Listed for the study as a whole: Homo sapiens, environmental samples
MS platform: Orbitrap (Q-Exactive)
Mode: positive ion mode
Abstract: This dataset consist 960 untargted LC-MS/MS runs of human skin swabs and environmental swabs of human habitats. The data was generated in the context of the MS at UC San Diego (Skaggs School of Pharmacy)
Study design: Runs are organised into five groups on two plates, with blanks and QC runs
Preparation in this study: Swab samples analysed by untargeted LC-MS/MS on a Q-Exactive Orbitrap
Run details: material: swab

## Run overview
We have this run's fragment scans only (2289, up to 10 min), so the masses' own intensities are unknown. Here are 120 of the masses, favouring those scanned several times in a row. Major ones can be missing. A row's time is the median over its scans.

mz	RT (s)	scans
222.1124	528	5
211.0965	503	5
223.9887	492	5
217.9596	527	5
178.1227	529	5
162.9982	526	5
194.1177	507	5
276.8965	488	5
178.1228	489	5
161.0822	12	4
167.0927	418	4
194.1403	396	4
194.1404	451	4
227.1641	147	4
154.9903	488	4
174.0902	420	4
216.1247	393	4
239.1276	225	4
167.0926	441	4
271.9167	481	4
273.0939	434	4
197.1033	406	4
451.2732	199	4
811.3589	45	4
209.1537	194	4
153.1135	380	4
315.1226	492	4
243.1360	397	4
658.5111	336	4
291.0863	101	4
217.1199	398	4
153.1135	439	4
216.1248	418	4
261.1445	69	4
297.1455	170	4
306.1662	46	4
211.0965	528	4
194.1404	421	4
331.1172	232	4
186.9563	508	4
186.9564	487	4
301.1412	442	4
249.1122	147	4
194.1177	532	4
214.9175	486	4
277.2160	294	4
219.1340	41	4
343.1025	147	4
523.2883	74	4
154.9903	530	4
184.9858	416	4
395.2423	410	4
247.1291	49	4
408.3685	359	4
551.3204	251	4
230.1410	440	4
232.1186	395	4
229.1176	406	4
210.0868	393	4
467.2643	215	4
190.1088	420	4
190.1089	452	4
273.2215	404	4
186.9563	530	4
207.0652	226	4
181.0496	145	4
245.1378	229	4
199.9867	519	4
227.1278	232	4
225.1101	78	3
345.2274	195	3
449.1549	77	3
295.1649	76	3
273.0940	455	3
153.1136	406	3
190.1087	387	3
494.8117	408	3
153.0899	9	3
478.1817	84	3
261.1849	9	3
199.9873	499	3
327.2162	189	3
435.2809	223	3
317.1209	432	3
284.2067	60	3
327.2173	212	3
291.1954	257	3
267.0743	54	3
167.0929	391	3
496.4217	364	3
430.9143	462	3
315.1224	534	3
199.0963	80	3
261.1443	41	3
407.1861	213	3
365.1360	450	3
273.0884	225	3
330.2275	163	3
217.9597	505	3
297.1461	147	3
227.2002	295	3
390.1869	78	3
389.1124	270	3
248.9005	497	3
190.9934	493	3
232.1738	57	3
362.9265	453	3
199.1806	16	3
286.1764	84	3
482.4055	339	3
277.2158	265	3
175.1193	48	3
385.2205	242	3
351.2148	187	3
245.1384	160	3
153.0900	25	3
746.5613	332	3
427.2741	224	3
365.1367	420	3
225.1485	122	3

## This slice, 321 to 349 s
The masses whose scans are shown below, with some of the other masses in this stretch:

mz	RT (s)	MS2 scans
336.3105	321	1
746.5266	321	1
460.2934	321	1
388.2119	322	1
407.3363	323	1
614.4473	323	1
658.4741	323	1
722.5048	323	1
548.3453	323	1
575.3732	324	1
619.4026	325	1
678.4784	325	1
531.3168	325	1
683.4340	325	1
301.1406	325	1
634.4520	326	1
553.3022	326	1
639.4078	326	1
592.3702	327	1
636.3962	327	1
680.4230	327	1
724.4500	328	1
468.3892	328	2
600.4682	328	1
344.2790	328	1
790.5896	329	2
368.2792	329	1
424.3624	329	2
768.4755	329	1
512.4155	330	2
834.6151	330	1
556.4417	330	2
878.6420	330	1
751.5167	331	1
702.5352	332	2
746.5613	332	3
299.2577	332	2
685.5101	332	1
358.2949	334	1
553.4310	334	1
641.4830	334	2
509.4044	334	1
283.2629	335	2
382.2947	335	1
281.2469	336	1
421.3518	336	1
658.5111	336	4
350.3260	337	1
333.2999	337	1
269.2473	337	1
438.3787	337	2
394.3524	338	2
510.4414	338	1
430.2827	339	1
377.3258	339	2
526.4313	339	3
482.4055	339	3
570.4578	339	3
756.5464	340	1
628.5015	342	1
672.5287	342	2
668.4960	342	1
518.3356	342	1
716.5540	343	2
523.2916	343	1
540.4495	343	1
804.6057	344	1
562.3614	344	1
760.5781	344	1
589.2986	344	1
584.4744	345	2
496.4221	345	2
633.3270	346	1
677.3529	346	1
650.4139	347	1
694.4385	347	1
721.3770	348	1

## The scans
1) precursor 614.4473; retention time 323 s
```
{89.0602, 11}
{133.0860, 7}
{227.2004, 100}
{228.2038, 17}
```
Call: [M+NH4]+ of C30H60O11; a weak lead is CCCCCCCCCCCC(=O)OCCOCCOCCOCCOCCOCCOCCOCCOCCO or something close to it. Confidence 0.61. Class: Fatty Acyls.
Peak formulas, by exact mass: 89.0602 C4H9O2+; 133.0860 C6H13O3+; 227.2004 C14H27O2+

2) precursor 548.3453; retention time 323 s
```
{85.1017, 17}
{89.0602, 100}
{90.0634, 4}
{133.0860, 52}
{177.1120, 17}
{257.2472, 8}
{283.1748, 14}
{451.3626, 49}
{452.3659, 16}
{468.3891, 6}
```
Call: [M+NH4]+ of C24H50O10S; a weak lead is CCCCCCCCCCCCOCCOCCOCCOCCOCCOCCOS(=O)(=O)O or something close to it. Confidence 0.70. Class: Organic sulfuric acids and derivatives.
Peak formulas, by exact mass: 85.1017 C6H13+; 89.0602 C4H9O2+; 133.0860 C6H13O3+; 177.1120 C8H17O4+; 257.2472 C16H33O2+; 283.1748 C12H27O7+; 451.3626 C24H51O7+

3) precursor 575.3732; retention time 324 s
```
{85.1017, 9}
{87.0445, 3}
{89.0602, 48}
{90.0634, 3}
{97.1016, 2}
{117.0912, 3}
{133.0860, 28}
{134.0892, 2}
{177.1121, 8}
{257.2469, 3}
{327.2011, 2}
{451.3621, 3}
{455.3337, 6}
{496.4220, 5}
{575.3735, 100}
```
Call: [M+Na]+ of C28H56O10; a weak lead is CCCCCCCCCCCC(=O)OCCOCCOCCOCCOCCOCCOCCOCCO or something close to it. Confidence 0.69. Class: Fatty Acyls. This ion alone may not settle the call.
Peak formulas, by exact mass: 85.1017 C6H13+; 87.0445 C4H7O2+; 89.0602 C4H9O2+; 97.1016 C7H13+; 117.0912 C6H13O2+; 133.0860 C6H13O3+; 177.1121 C8H17O4+; 257.2469 C16H33O2+; 327.2011 C14H31O8+; 451.3621 C24H51O7+; 455.3337 C24H48NaO6+; 575.3735 precursor

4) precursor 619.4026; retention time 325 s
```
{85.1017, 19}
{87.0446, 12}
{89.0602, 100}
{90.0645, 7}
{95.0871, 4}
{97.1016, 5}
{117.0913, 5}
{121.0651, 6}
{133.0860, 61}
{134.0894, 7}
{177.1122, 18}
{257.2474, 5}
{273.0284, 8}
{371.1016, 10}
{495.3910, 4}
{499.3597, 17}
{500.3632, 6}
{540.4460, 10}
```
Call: Appears at about the same time as scan 1, and together they fit one molecule, C30H60O11, as [M+NH4]+ there and [M+Na]+ here. The ion is then C30H60NaO11+.
Peak formulas, by exact mass: 85.1017 C6H13+; 87.0446 C4H7O2+; 89.0602 C4H9O2+; 97.1016 C7H13+; 117.0913 C6H13O2+; 121.0651 C8H9O+; 133.0860 C6H13O3+; 177.1122 C8H17O4+; 257.2474 C16H33O2+; 495.3910 C26H55O8+; 499.3597 C26H52NaO7+

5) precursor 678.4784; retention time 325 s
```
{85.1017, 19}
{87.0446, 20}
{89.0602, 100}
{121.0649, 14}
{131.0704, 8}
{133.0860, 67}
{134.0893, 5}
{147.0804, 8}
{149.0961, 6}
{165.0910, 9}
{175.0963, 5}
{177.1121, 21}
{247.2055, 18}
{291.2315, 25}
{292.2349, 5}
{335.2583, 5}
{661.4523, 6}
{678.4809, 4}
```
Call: [M+NH4]+ of C35H64O11; a weak lead is CCCCCCCCCc1ccc(OCCOCCOCCOCCOCCOCCOCCOCCOCCOCCO)cc1 or something close to it. Confidence 0.52. Class: Phenol ethers.
Chance of each structure for C35H64O11 [M+NH4]+: CCCCCCCCCc1ccc(OCCOCCOCCOCCOCCOCCOCCOCCOCCOCCO)cc1 18%; CCCCCCC(C)(C)c1ccc(OCCOCCOCCOCCOCCOCCOCCOCCOCCOCCO)cc1 14%; CC(C)CC(C)CC(C)c1ccc(OCCOCCOCCOCCOCCOCCOCCOCCOCCOCCO)cc1 6%; not listed 62%
Peak formulas, by exact mass: 85.1017 C6H13+; 87.0446 C4H7O2+; 89.0602 C4H9O2+; 121.0649 C8H9O+; 131.0704 C6H11O3+; 133.0860 C6H13O3+; 147.0804 C10H11O+; 149.0961 C10H13O+; 165.0910 C10H13O2+; 175.0963 C8H15O4+; 177.1121 C8H17O4+; 247.2055 C17H27O+; 291.2315 C19H31O2+; 335.2583 C21H35O3+; 661.4523 C35H65O11+; 678.4809 precursor

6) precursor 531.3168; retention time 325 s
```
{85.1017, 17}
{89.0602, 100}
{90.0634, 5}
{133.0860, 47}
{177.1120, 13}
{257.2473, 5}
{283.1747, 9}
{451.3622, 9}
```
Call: Comes out with scan 2, and together they fit one molecule, C24H50O10S, as [M+NH4]+ there and [M+H]+ here. [M+H]+ of C24H50O10S; a weak lead is CCCCCCCCCCCCOCCOCCOCCOCCOCCOCCOS(=O)(=O)O or something close to it. Confidence 0.60.
Peak formulas, by exact mass: 85.1017 C6H13+; 89.0602 C4H9O2+; 133.0860 C6H13O3+; 177.1120 C8H17O4+; 257.2473 C16H33O2+; 283.1747 C12H27O7+; 451.3622 C24H51O7+

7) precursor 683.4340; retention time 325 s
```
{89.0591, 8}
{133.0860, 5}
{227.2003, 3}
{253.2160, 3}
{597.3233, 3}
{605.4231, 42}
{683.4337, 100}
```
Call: Appears at about the same time as scan 5, and together they fit one molecule, C35H64O11, as [M+NH4]+ there and [M+Na]+ here. So this ion is probably C35H64NaO11+.

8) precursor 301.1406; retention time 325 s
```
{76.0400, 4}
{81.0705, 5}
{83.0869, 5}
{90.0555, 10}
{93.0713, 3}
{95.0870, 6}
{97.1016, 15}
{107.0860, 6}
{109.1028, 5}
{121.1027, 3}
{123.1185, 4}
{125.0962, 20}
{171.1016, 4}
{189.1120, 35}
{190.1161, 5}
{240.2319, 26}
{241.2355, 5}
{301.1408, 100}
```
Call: Ion formula probably C16H22NaO4+. Confidence 0.53.
Peak formulas, by exact mass: 81.0705 C6H9+; 97.1016 C7H13+; 107.0860 C8H11+; 125.0962 C8H13O+; 171.1016 C9H15O3+; 189.1120 C9H17O4+; 301.1408 precursor

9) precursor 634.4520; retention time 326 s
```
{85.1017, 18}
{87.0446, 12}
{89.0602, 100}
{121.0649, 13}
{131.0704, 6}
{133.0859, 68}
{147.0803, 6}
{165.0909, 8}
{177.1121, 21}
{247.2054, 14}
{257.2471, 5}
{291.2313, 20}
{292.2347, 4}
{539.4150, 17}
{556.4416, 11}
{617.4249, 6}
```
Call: C33H60O10, [M+NH4]+: Nonoxynol-9 or an isomer (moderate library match). C(COCCOCCOCCOCCOCCOCCOCCO)OCCOc1ccc(CCCCCCCCC)cc1. Compound class: Benzenoids > Phenol ethers.
Peak formulas, by exact mass: 85.1017 C6H13+; 87.0446 C4H7O2+; 89.0602 C4H9O2+; 121.0649 C8H9O+; 131.0704 C6H11O3+; 133.0859 C6H13O3+; 147.0803 C10H11O+; 165.0909 C10H13O2+; 177.1121 C8H17O4+; 247.2054 C17H27O+; 291.2313 C19H31O2+; 617.4249 C33H61O10+

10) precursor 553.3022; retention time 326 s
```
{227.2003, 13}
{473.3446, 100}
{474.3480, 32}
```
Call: Elutes with scan 2, and the two masses fit one molecule, C24H50O10S, as [M+NH4]+ there and [M+Na]+ here. [M+Na]+ of C24H50O10S; a weak lead is CCCCCCCCCCCCOCCOCCOCCOCCOCCOCCOS(=O)(=O)O or something close to it. Confidence 0.68. Class: Organic sulfuric acids and derivatives.
Peak formulas, by exact mass: 227.2003 C14H27O2+; 473.3446 C24H50NaO7+

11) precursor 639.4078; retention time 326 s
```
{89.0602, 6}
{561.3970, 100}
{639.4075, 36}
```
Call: Comes out with scan 9, and the two masses fit one molecule, C33H60O10, as [M+NH4]+ there and [M+Na]+ here. That would make the ion C33H60NaO10+.

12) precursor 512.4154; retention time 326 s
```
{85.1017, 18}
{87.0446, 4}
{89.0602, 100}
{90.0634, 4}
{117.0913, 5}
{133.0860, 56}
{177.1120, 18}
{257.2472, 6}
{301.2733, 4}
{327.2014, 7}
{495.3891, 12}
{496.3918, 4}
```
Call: Likely Dodecylheptaglycol, CCCCCCCCCCCCOCCOCCOCCOCCOCCOCCOCCO or a close isomer (C26H54O8, [M+NH4]+). Confidence 0.70. Class: Organooxygen compounds.
Peak formulas, by exact mass: 85.1017 C6H13+; 87.0446 C4H7O2+; 89.0602 C4H9O2+; 117.0913 C6H13O2+; 133.0860 C6H13O3+; 177.1120 C8H17O4+; 257.2472 C16H33O2+; 327.2014 C14H31O8+; 495.3891 C26H55O8+

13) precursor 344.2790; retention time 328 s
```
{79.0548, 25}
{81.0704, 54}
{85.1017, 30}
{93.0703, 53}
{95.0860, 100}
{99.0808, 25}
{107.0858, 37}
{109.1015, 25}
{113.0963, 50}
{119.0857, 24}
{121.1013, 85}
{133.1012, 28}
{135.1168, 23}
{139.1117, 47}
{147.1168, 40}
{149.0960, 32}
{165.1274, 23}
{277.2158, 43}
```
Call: Composition C19H38NO4+; not identified further. Confidence 1.00.
Peak formulas, by exact mass: 79.0548 C6H7+; 81.0704 C6H9+; 85.1017 C6H13+; 93.0703 C7H9+; 95.0860 C7H11+; 99.0808 C6H11O+; 107.0858 C8H11+; 109.1015 C8H13+; 113.0963 C7H13O+; 119.0857 C9H11+; 121.1013 C9H13+; 133.1012 C10H13+; 135.1168 C10H15+; 139.1117 C9H15O+; 147.1168 C11H15+; 149.0960 C10H13O+; 165.1274 C11H17O+; 277.2158 C18H29O2+

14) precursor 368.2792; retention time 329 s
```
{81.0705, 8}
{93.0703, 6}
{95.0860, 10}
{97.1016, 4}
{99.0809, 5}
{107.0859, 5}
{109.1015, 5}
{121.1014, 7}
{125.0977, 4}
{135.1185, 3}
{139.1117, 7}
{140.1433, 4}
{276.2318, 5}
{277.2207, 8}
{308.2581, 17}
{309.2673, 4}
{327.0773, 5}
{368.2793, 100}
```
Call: Composition C21H38NO4+; not identified further. Confidence 0.97.
Peak formulas, by exact mass: 81.0705 C6H9+; 93.0703 C7H9+; 95.0860 C7H11+; 97.1016 C7H13+; 99.0809 C6H11O+; 107.0859 C8H11+; 109.1015 C8H13+; 121.1014 C9H13+; 139.1117 C9H15O+; 140.1433 C9H18N+; 276.2318 C18H30NO+; 308.2581 C19H34NO2+; 368.2793 precursor

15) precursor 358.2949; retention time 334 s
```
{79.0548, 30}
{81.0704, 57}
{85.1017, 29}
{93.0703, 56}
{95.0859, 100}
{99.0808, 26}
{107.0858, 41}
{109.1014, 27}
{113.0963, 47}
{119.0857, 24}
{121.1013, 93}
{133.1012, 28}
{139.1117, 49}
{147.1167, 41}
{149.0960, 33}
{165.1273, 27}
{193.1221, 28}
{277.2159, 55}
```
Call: Composition C20H40NO4+; not identified further. Confidence 0.93.
Peak formulas, by exact mass: 79.0548 C6H7+; 81.0704 C6H9+; 85.1017 C6H13+; 93.0703 C7H9+; 95.0859 C7H11+; 99.0808 C6H11O+; 107.0858 C8H11+; 109.1014 C8H13+; 113.0963 C7H13O+; 119.0857 C9H11+; 121.1013 C9H13+; 133.1012 C10H13+; 139.1117 C9H15O+; 147.1167 C11H15+; 149.0960 C10H13O+; 165.1273 C11H17O+; 193.1221 C12H17O2+; 277.2159 C18H29O2+

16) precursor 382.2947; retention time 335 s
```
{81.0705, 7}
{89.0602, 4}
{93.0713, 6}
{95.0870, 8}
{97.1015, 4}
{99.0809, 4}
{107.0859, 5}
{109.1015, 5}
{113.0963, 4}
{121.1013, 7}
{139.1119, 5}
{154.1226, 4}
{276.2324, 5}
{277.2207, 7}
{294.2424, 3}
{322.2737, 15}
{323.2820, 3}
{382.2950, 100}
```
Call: Composition C22H40NO4+; not identified further. This ion alone may not settle the call. Confidence 0.90.
Peak formulas, by exact mass: 81.0705 C6H9+; 97.1015 C7H13+; 99.0809 C6H11O+; 107.0859 C8H11+; 109.1015 C8H13+; 113.0963 C7H13O+; 121.1013 C9H13+; 139.1119 C9H15O+; 154.1226 C9H16NO+; 276.2324 C18H30NO+; 294.2424 C18H32NO2+; 322.2737 C20H36NO2+; 382.2950 precursor

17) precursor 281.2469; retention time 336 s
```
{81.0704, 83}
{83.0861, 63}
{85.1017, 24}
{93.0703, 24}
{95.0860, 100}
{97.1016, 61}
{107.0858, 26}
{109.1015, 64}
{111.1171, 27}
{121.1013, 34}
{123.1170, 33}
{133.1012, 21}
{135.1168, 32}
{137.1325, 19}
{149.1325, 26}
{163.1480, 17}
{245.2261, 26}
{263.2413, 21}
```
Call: Composition C18H33O2+; not identified further. Confidence 1.00. Class: Fatty Acyls.
Peak formulas, by exact mass: 81.0704 C6H9+; 83.0861 C6H11+; 85.1017 C6H13+; 93.0703 C7H9+; 95.0860 C7H11+; 97.1016 C7H13+; 107.0858 C8H11+; 109.1015 C8H13+; 111.1171 C8H15+; 121.1013 C9H13+; 123.1170 C9H15+; 133.1012 C10H13+; 135.1168 C10H15+; 137.1325 C10H17+; 149.1325 C11H17+; 163.1480 C12H19+; 245.2261 C18H29+

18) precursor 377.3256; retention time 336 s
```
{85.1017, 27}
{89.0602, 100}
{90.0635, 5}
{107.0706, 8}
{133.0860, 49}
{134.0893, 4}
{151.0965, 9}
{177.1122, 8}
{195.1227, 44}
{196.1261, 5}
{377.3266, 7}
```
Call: Composition C21H45O5+; not identified further. Confidence 1.00. Class: Organooxygen compounds.
Peak formulas, by exact mass: 85.1017 C6H13+; 107.0706 C4H11O3+; 151.0965 C6H15O4+; 195.1227 C8H19O5+; 377.3266 precursor

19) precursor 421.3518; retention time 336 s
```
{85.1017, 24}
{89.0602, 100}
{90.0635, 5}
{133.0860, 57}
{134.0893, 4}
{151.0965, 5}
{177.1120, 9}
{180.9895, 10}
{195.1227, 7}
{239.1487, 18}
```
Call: Ion C23H49O6+, likely [M+H]+ of C23H48O6; structure open. Confidence 0.93. Class: Organooxygen compounds.
Chance of each structure for C23H48O6 [M+H]+: 2-[2-[2-[2-(2-tridecoxyethoxy)ethoxy]ethoxy]ethoxy]ethanol, CCCCCCCCCCCCCOCCOCCOCCOCCOCCO 46%; CC(C)CC(C)CC(C)CC(C)COCCOCCOCCOCCOCCO 4%; CC(C)CC(C)CCCC(C)CCOCCOCCOCCOCCOCCO 3%; not listed 47%
Peak formulas, by exact mass: 85.1017 C6H13+; 151.0965 C6H15O4+; 195.1227 C8H19O5+; 239.1487 C10H23O6+

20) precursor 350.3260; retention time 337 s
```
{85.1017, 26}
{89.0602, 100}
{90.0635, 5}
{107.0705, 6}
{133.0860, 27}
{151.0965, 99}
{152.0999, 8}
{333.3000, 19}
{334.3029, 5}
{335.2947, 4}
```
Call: [M+NH4]+ of C19H40O4; a weak lead is 2-[2-(2-tridecoxyethoxy)ethoxy]ethanol, CCCCCCCCCCCCCOCCOCCOCCO or something close to it. Confidence 0.56. Class: Organooxygen compounds.
Peak formulas, by exact mass: 85.1017 C6H13+; 107.0705 C4H11O3+; 151.0965 C6H15O4+; 333.3000 C19H41O4+

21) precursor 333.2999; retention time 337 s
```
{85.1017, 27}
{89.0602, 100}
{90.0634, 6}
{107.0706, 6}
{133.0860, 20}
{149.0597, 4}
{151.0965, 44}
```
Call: Appears at about the same time as scan 20, and the two masses fit one molecule, C19H40O4, as [M+NH4]+ there and [M+H]+ here. So this ion is probably C19H41O4+.
Peak formulas, by exact mass: 85.1017 C6H13+; 107.0706 C4H11O3+; 151.0965 C6H15O4+

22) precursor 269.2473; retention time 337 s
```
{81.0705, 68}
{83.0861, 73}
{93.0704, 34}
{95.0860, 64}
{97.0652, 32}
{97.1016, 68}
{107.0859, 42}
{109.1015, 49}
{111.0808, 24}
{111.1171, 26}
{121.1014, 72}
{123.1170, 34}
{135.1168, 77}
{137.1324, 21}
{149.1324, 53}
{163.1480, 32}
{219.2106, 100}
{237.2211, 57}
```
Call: Composition C17H33O2+; not identified further. Confidence 1.00. Class: Fatty Acyls.
Chance of each structure for C17H34O3 [M+H-H2O]+: methyl 7-hydroxyhexadecanoate, CCCCCCCCCC(O)CCCCCC(=O)OC 7%; methyl 10-hydroxyhexadecanoate, CCCCCCC(O)CCCCCCCCC(=O)OC 7%; methyl 8-hydroxyhexadecanoate, CCCCCCCCC(O)CCCCCCC(=O)OC 6%; methyl 6-hydroxyhexadecanoate, CCCCCCCCCCC(O)CCCCC(=O)OC 5%; methyl 9-hydroxyhexadecanoate, CCCCCCCC(O)CCCCCCCC(=O)OC 3%; not listed 72%
Peak formulas, by exact mass: 81.0705 C6H9+; 83.0861 C6H11+; 93.0704 C7H9+; 95.0860 C7H11+; 97.0652 C6H9O+; 97.1016 C7H13+; 107.0859 C8H11+; 109.1015 C8H13+; 111.0808 C7H11O+; 111.1171 C8H15+; 121.1014 C9H13+; 123.1170 C9H15+; 135.1168 C10H15+; 137.1324 C10H17+; 219.2106 C16H27+; 237.2211 C16H29O+

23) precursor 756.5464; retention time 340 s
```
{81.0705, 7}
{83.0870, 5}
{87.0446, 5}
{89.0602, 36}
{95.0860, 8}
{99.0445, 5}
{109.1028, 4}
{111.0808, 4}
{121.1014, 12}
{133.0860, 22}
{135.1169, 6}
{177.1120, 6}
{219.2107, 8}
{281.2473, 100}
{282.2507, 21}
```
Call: Ion C38H78NO13+, likely [M+NH4]+ of C38H74O13; structure open. Confidence 0.93.
Chance of each structure for C38H74O13 [M+NH4]+: CCCCCCC=CCCCCCCCC(=O)OCCOCCOCCOCCOCCOCCOCCOCCOCCOCCOCCO (in silico) 10%; CCCCCCC(O)CC=CCCCCCCCC(=O)OCCOCCOCCOCCOCCOCCOCCOCCOCCOCCO (in silico) 3%; not listed 87%
Peak formulas, by exact mass: 81.0705 C6H9+; 87.0446 C4H7O2+; 89.0602 C4H9O2+; 95.0860 C7H11+; 99.0445 C5H7O2+; 111.0808 C7H11O+; 121.1014 C9H13+; 133.0860 C6H13O3+; 135.1169 C10H15+; 177.1120 C8H17O4+; 219.2107 C16H27+; 281.2473 C18H33O2+

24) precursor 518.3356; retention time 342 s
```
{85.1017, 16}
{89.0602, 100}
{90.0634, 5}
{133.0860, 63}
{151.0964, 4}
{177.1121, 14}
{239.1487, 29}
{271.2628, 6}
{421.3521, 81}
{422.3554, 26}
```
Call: [M+NH4]+ of C23H48O9S; a weak lead is CCCCCCCCCCCCCOCCOCCOCCOCCOCCOS(=O)(=O)O or something close to it. Confidence 0.70. Class: Organic sulfuric acids and derivatives.
Peak formulas, by exact mass: 85.1017 C6H13+; 89.0602 C4H9O2+; 133.0860 C6H13O3+; 151.0964 C6H15O4+; 177.1121 C8H17O4+; 239.1487 C10H23O6+; 271.2628 C17H35O2+; 421.3521 C23H49O6+

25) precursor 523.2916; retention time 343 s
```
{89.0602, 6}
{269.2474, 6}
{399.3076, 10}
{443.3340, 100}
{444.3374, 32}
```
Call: Appears at about the same time as scan 24, and together they fit one molecule, C23H48O9S, as [M+NH4]+ there and [M+Na]+ here. [M+Na]+ of C23H48O9S; a weak lead is CCCCCCCCCCCCCOCCOCCOCCOCCOCCOS(=O)(=O)O or something close to it. Confidence 0.63. Class: Organic sulfuric acids and derivatives.
Peak formulas, by exact mass: 89.0602 C4H9O2+; 269.2474 C17H33O2+; 399.3076 C21H44NaO5+; 443.3340 C23H48NaO6+

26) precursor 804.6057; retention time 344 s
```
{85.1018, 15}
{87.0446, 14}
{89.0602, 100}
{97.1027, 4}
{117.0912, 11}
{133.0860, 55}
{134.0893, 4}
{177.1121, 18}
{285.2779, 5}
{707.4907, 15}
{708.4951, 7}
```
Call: Ion C40H86NO14+, likely [M+NH4]+ of C40H82O14; structure open. Confidence 0.92. Class: Organooxygen compounds.
Chance of each structure for C40H82O14 [M+NH4]+: CCCCCCCCCCCCCCOCCOCCOCCOCCOCCOCCOCCOCCOCCOCCOCCOCCOCCO 49%; not listed 51%
Peak formulas, by exact mass: 85.1018 C6H13+; 87.0446 C4H7O2+; 89.0602 C4H9O2+; 117.0912 C6H13O2+; 133.0860 C6H13O3+; 177.1121 C8H17O4+; 285.2779 C18H37O2+

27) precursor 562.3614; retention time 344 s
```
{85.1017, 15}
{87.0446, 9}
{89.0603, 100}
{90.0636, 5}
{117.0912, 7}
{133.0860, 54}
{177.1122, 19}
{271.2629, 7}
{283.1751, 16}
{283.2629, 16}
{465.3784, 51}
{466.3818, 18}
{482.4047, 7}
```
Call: Ion C25H56NO10S+, likely [M+NH4]+ of C25H52O10S; structure open. Confidence 0.90. Class: Organic sulfuric acids and derivatives.
Chance of each structure for C25H52O10S [M+NH4]+: CCCCCCCCCCCCCOCCOCCOCCOCCOCCOCCOS(=O)(=O)O 47%; not listed 53%
Peak formulas, by exact mass: 85.1017 C6H13+; 87.0446 C4H7O2+; 89.0603 C4H9O2+; 117.0912 C6H13O2+; 133.0860 C6H13O3+; 177.1122 C8H17O4+; 271.2629 C17H35O2+; 283.1751 C12H27O7+; 283.2629 C18H35O2+; 465.3784 C25H53O7+

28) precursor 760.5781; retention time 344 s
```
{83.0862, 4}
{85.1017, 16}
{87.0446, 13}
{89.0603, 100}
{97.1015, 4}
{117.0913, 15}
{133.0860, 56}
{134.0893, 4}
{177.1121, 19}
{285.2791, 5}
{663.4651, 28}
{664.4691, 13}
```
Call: Ion C38H82NO13+, likely [M+NH4]+ of C38H78O13; structure open. Confidence 0.96. Class: Organooxygen compounds.
Peak formulas, by exact mass: 83.0862 C6H11+; 85.1017 C6H13+; 87.0446 C4H7O2+; 89.0603 C4H9O2+; 97.1015 C7H13+; 117.0913 C6H13O2+; 133.0860 C6H13O3+; 177.1121 C8H17O4+; 285.2791 C18H37O2+

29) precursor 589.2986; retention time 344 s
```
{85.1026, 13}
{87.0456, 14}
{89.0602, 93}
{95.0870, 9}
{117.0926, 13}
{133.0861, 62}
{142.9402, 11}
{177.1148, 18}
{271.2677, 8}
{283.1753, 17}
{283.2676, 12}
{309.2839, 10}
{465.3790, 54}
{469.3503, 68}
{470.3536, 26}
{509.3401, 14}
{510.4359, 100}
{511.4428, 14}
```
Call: Elutes with scan 27, and together they fit one molecule, C25H52O10S, as [M+NH4]+ there and [M+2Na-H]+ here. Going by this scan only: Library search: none. No formula scored well. Mass differences fit SO3 to 509.3401. Small ions: 133.0861 C6H13O3+, 89.0602 C4H9O2+. Often a marker: 133.0861 (polyethylene glycol unit), 89.0602 (polyethylene glycol unit); isomers are possible.

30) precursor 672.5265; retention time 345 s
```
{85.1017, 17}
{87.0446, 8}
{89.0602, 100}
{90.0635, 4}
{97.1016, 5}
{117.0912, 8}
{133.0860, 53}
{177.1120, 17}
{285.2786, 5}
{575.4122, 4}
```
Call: Ion C34H74NO11+, likely [M+NH4]+ of C34H70O11; structure open. Confidence 0.98. Class: Organooxygen compounds.
Chance of each structure for C34H70O11 [M+NH4]+: CCCCCCCCCCCCCCOCCOCCOCCOCCOCCOCCOCCOCCOCCOCCO 50%; not listed 50%
Peak formulas, by exact mass: 85.1017 C6H13+; 87.0446 C4H7O2+; 89.0602 C4H9O2+; 97.1016 C7H13+; 117.0912 C6H13O2+; 133.0860 C6H13O3+; 177.1120 C8H17O4+; 285.2786 C18H37O2+

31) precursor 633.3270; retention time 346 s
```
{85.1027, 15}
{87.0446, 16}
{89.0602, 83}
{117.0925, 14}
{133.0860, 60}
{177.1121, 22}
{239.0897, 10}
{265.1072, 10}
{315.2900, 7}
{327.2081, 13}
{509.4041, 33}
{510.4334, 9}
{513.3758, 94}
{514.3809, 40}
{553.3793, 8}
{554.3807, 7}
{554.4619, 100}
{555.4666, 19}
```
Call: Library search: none. No formula scored well. Small ions: 89.0602 C4H9O2+, 87.0446 C4H7O2+. Often a marker: 89.0602 (polyethylene glycol unit); isomers are possible.

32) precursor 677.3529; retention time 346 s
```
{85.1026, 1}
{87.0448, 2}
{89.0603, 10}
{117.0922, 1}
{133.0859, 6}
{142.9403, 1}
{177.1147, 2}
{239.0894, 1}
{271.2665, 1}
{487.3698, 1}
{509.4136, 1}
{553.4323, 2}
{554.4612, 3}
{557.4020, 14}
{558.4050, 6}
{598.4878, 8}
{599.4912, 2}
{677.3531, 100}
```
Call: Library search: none. No formula scored well. Small ions: 89.0603 C4H9O2+, 87.0448 C4H7O2+. Often a marker: 89.0603 (polyethylene glycol unit); isomers are possible.

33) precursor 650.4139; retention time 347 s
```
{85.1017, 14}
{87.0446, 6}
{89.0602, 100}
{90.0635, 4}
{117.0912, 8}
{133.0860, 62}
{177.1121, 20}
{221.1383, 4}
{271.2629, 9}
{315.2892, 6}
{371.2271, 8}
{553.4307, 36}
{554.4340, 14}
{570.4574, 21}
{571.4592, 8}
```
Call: [M+NH4]+ of C29H60O12S; a weak lead is CCCCCCCCCCCCCOCCOCCOCCOCCOCCOCCOCCOCCOS(=O)(=O)O or something close to it. Confidence 0.51.
Chance of each structure for C29H60O12S [M+NH4]+: CCCCCCCCCCCCCOCCOCCOCCOCCOCCOCCOCCOCCOS(=O)(=O)O 40%; not listed 60%
Peak formulas, by exact mass: 85.1017 C6H13+; 87.0446 C4H7O2+; 89.0602 C4H9O2+; 117.0912 C6H13O2+; 133.0860 C6H13O3+; 177.1121 C8H17O4+; 221.1383 C10H21O5+; 271.2629 C17H35O2+; 315.2892 C19H39O3+; 371.2271 C16H35O9+; 553.4307 C29H61O9+

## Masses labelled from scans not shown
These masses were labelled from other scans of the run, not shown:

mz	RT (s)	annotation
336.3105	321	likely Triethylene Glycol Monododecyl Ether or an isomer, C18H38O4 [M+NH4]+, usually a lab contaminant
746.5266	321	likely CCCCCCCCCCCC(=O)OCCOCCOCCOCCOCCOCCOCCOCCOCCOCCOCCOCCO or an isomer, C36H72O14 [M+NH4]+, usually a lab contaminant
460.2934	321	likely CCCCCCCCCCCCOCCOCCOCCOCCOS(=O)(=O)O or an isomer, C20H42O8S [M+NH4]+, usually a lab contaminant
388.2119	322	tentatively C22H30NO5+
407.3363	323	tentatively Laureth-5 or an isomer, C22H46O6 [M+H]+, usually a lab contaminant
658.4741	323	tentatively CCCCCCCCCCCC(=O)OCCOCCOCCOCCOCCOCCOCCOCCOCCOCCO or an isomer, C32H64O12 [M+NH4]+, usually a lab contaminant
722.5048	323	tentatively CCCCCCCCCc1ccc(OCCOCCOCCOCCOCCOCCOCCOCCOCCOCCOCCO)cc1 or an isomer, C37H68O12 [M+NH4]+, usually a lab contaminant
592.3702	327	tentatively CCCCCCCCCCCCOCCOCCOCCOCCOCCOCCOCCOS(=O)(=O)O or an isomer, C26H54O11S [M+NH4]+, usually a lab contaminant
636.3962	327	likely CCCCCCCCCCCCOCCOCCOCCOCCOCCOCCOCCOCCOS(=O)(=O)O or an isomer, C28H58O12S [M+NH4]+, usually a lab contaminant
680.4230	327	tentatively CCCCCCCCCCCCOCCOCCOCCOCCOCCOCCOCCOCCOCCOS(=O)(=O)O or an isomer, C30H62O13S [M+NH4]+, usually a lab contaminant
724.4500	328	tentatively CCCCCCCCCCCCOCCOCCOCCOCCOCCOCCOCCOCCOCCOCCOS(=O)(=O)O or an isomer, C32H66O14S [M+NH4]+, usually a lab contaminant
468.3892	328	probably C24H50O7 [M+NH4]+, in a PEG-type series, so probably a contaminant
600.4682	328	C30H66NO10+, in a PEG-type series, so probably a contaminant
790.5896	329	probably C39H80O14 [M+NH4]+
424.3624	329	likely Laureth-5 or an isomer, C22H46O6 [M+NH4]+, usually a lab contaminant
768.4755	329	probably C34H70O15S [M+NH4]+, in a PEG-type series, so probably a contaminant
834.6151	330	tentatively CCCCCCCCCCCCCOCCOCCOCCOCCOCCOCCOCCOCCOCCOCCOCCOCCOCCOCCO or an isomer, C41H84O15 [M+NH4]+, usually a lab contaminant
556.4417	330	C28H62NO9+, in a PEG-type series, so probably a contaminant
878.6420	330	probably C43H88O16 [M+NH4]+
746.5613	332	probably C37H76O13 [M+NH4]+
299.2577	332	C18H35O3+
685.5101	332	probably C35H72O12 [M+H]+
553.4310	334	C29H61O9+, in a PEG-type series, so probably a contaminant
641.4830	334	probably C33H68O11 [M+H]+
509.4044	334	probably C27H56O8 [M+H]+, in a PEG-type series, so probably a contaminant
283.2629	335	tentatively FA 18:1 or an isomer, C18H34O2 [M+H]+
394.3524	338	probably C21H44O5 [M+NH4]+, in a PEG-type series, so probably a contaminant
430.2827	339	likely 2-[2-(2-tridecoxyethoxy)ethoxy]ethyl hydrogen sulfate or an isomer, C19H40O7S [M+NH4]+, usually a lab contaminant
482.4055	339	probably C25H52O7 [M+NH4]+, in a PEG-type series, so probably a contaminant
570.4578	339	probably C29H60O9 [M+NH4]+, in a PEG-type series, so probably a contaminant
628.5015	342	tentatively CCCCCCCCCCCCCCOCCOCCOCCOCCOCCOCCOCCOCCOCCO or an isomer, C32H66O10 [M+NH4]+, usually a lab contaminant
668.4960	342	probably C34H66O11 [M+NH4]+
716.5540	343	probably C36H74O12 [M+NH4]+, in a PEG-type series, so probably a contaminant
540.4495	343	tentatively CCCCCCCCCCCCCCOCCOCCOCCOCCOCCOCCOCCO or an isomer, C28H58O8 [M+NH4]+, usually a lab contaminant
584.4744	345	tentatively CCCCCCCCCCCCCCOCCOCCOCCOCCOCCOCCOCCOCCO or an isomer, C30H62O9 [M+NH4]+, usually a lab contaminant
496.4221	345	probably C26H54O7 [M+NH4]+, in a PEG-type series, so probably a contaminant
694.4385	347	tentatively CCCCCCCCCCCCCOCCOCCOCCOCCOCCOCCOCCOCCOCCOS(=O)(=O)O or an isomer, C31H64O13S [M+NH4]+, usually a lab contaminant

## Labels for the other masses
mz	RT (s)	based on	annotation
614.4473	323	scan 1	tentatively CCCCCCCCCCCC(=O)OCCOCCOCCOCCOCCOCCOCCOCCOCCO or an isomer, C30H60O11 [M+NH4]+, usually a lab contaminant
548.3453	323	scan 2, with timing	probably [M+NH4]+ of the molecule that gives 531.3168 (tentatively CCCCCCCCCCCCOCCOCCOCCOCCOCCOCCOS(=O)(=O)O or an isomer), usually a lab contaminant
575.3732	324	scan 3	tentatively CCCCCCCCCCCC(=O)OCCOCCOCCOCCOCCOCCOCCOCCO or an isomer, C28H56O10 [M+Na]+, usually a lab contaminant
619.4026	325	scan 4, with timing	probably [M+Na]+ of the molecule that gives 614.4473 (tentatively CCCCCCCCCCCC(=O)OCCOCCOCCOCCOCCOCCOCCOCCOCCO or an isomer), usually a lab contaminant
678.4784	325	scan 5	tentatively CCCCCCCCCc1ccc(OCCOCCOCCOCCOCCOCCOCCOCCOCCOCCO)cc1 or an isomer, C35H64O11 [M+NH4]+, usually a lab contaminant
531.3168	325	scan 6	tentatively CCCCCCCCCCCCOCCOCCOCCOCCOCCOCCOS(=O)(=O)O or an isomer, C24H50O10S [M+H]+, usually a lab contaminant
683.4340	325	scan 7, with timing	probably [M+Na]+ of the molecule that gives 678.4784 (C35H64O11), usually a lab contaminant
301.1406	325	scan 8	tentatively C16H22NaO4+
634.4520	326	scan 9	tentatively Nonoxynol-9 or an isomer, C33H60O10 [M+NH4]+, usually a lab contaminant
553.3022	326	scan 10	tentatively CCCCCCCCCCCCOCCOCCOCCOCCOCCOCCOS(=O)(=O)O or an isomer, C24H50O10S [M+Na]+, usually a lab contaminant
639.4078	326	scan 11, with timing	probably [M+Na]+ of the molecule that gives 634.4520 (tentatively Nonoxynol-9 or an isomer), usually a lab contaminant
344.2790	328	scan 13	C19H38NO4+
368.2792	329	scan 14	C21H38NO4+
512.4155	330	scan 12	likely Dodecylheptaglycol or an isomer, C26H54O8 [M+NH4]+, usually a lab contaminant
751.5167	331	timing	probably [M+Na]+ of the molecule that gives 746.5613 (C37H76O13)
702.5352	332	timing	probably [M+NH4]+ of the molecule that gives 685.5101 (C35H72O12)
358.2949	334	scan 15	C20H40NO4+
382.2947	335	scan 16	probably C22H40NO4+
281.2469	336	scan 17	C18H33O2+
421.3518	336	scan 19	probably C23H48O6 [M+H]+, in a PEG-type series, so probably a contaminant
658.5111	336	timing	probably [M+NH4]+ of the molecule that gives 641.4830 (C33H68O11)
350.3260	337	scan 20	tentatively 2-[2-(2-tridecoxyethoxy)ethoxy]ethanol or an isomer, C19H40O4 [M+NH4]+, usually a lab contaminant
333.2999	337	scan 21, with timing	probably [M+H]+ of the molecule that gives 350.3260 (tentatively 2-[2-(2-tridecoxyethoxy)ethoxy]ethanol or an isomer), usually a lab contaminant
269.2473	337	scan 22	C17H33O2+
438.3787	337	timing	probably [M+NH4]+ of the molecule that gives 421.3518 (C23H48O6), in a PEG-type series, so probably a contaminant
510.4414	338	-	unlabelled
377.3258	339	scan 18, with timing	probably [M+H]+ of the molecule that gives 394.3524 (C21H44O5), in a PEG-type series, so probably a contaminant
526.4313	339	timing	probably [M+NH4]+ of the molecule that gives 509.4044 (C27H56O8), in a PEG-type series, so probably a contaminant
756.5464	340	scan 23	probably C38H74O13 [M+NH4]+
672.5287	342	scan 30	probably C34H70O11 [M+NH4]+, in a PEG-type series, so probably a contaminant
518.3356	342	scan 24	tentatively CCCCCCCCCCCCCOCCOCCOCCOCCOCCOS(=O)(=O)O or an isomer, C23H48O9S [M+NH4]+, usually a lab contaminant
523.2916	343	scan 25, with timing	probably [M+Na]+ of the molecule that gives 518.3356 (tentatively CCCCCCCCCCCCCOCCOCCOCCOCCOCCOS(=O)(=O)O or an isomer), usually a lab contaminant
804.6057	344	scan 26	probably C40H82O14 [M+NH4]+, in a PEG-type series, so probably a contaminant
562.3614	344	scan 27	probably C25H52O10S [M+NH4]+
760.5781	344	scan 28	probably C38H78O13 [M+NH4]+, in a PEG-type series, so probably a contaminant
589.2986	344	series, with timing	probably [M+2Na-H]+ of the molecule that gives 562.3614 (C25H52O10S)
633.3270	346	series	probably an ethoxylated polymer, in a series with steps of C2H4O
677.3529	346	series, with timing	probably [M+2Na-H]+ of the molecule that gives 650.4139 (C29H60O12S), usually a lab contaminant
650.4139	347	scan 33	tentatively CCCCCCCCCCCCCOCCOCCOCCOCCOCCOCCOCCOCCOS(=O)(=O)O or an isomer, C29H60O12S [M+NH4]+, usually a lab contaminant
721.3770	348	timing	probably [M+2Na-H]+ of the molecule that gives 694.4385 (C31H64O13S), usually a lab contaminant

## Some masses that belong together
- At 323 s, 2 masses probably come from one molecule, tentatively CCCCCCCCCCCC(=O)OCCOCCOCCOCCOCCOCCOCCOCCOCCO or an isomer (C30H60O11), usually a lab contaminant: 614.4473 [M+NH4]+ and 619.4026 [M+Na]+.
- At 325 s, 2 masses probably come from one molecule, tentatively CCCCCCCCCc1ccc(OCCOCCOCCOCCOCCOCCOCCOCCOCCOCCO)cc1 or an isomer (C35H64O11), usually a lab contaminant: 678.4784 [M+NH4]+ and 683.4340 [M+Na]+.
- At 325 s, 2 masses probably come from one molecule, tentatively CCCCCCCCCCCCOCCOCCOCCOCCOCCOCCOS(=O)(=O)O or an isomer (C24H50O10S), usually a lab contaminant: 531.3168 [M+H]+ and 548.3453 [M+NH4]+.
- At 326 s, 2 masses probably come from one molecule, tentatively Nonoxynol-9 or an isomer (C33H60O10), usually a lab contaminant: 634.4520 [M+NH4]+ and 639.4078 [M+Na]+.
- At 332 s, 2 masses probably come from one molecule, C37H76O13: 746.5613 [M+NH4]+ and 751.5167 [M+Na]+.
- At 332 s, 2 masses probably come from one molecule, C35H72O12: 685.5101 [M+H]+ and 702.5352 [M+NH4]+.
- At 334 s, 2 masses probably come from one molecule, C33H68O11: 641.4830 [M+H]+ and 658.5111 [M+NH4]+.
- At 334 s, 2 masses probably come from one molecule, C27H56O8, in a PEG-type series, so probably a contaminant: 509.4044 [M+H]+ and 526.4313 [M+NH4]+.
- At 336 s, 2 masses probably come from one molecule, C23H48O6, in a PEG-type series, so probably a contaminant: 421.3518 [M+H]+ and 438.3787 [M+NH4]+.
- At 337 s, 2 masses probably come from one molecule, tentatively 2-[2-(2-tridecoxyethoxy)ethoxy]ethanol or an isomer (C19H40O4), usually a lab contaminant: 350.3260 [M+NH4]+ and 333.2999 [M+H]+.
- At 338 s, 2 masses probably come from one molecule, C21H44O5, in a PEG-type series, so probably a contaminant: 394.3524 [M+NH4]+ and 377.3258 [M+H]+.
- At 342 s, 2 masses probably come from one molecule, tentatively CCCCCCCCCCCCCOCCOCCOCCOCCOCCOS(=O)(=O)O or an isomer (C23H48O9S), usually a lab contaminant: 518.3356 [M+NH4]+ and 523.2916 [M+Na]+.
- At 344 s, 2 masses probably come from one molecule, C25H52O10S: 562.3614 [M+NH4]+ and 589.2986 [M+2Na-H]+.
- At 347 s, 2 masses probably come from one molecule, tentatively CCCCCCCCCCCCCOCCOCCOCCOCCOCCOCCOCCOCCOS(=O)(=O)O or an isomer (C29H60O12S), usually a lab contaminant: 650.4139 [M+NH4]+ and 677.3529 [M+2Na-H]+.
- At 347 s, 2 masses probably come from one molecule, tentatively CCCCCCCCCCCCCOCCOCCOCCOCCOCCOCCOCCOCCOCCOS(=O)(=O)O or an isomer (C31H64O13S), usually a lab contaminant: 694.4385 [M+NH4]+ and 721.3770 [M+2Na-H]+.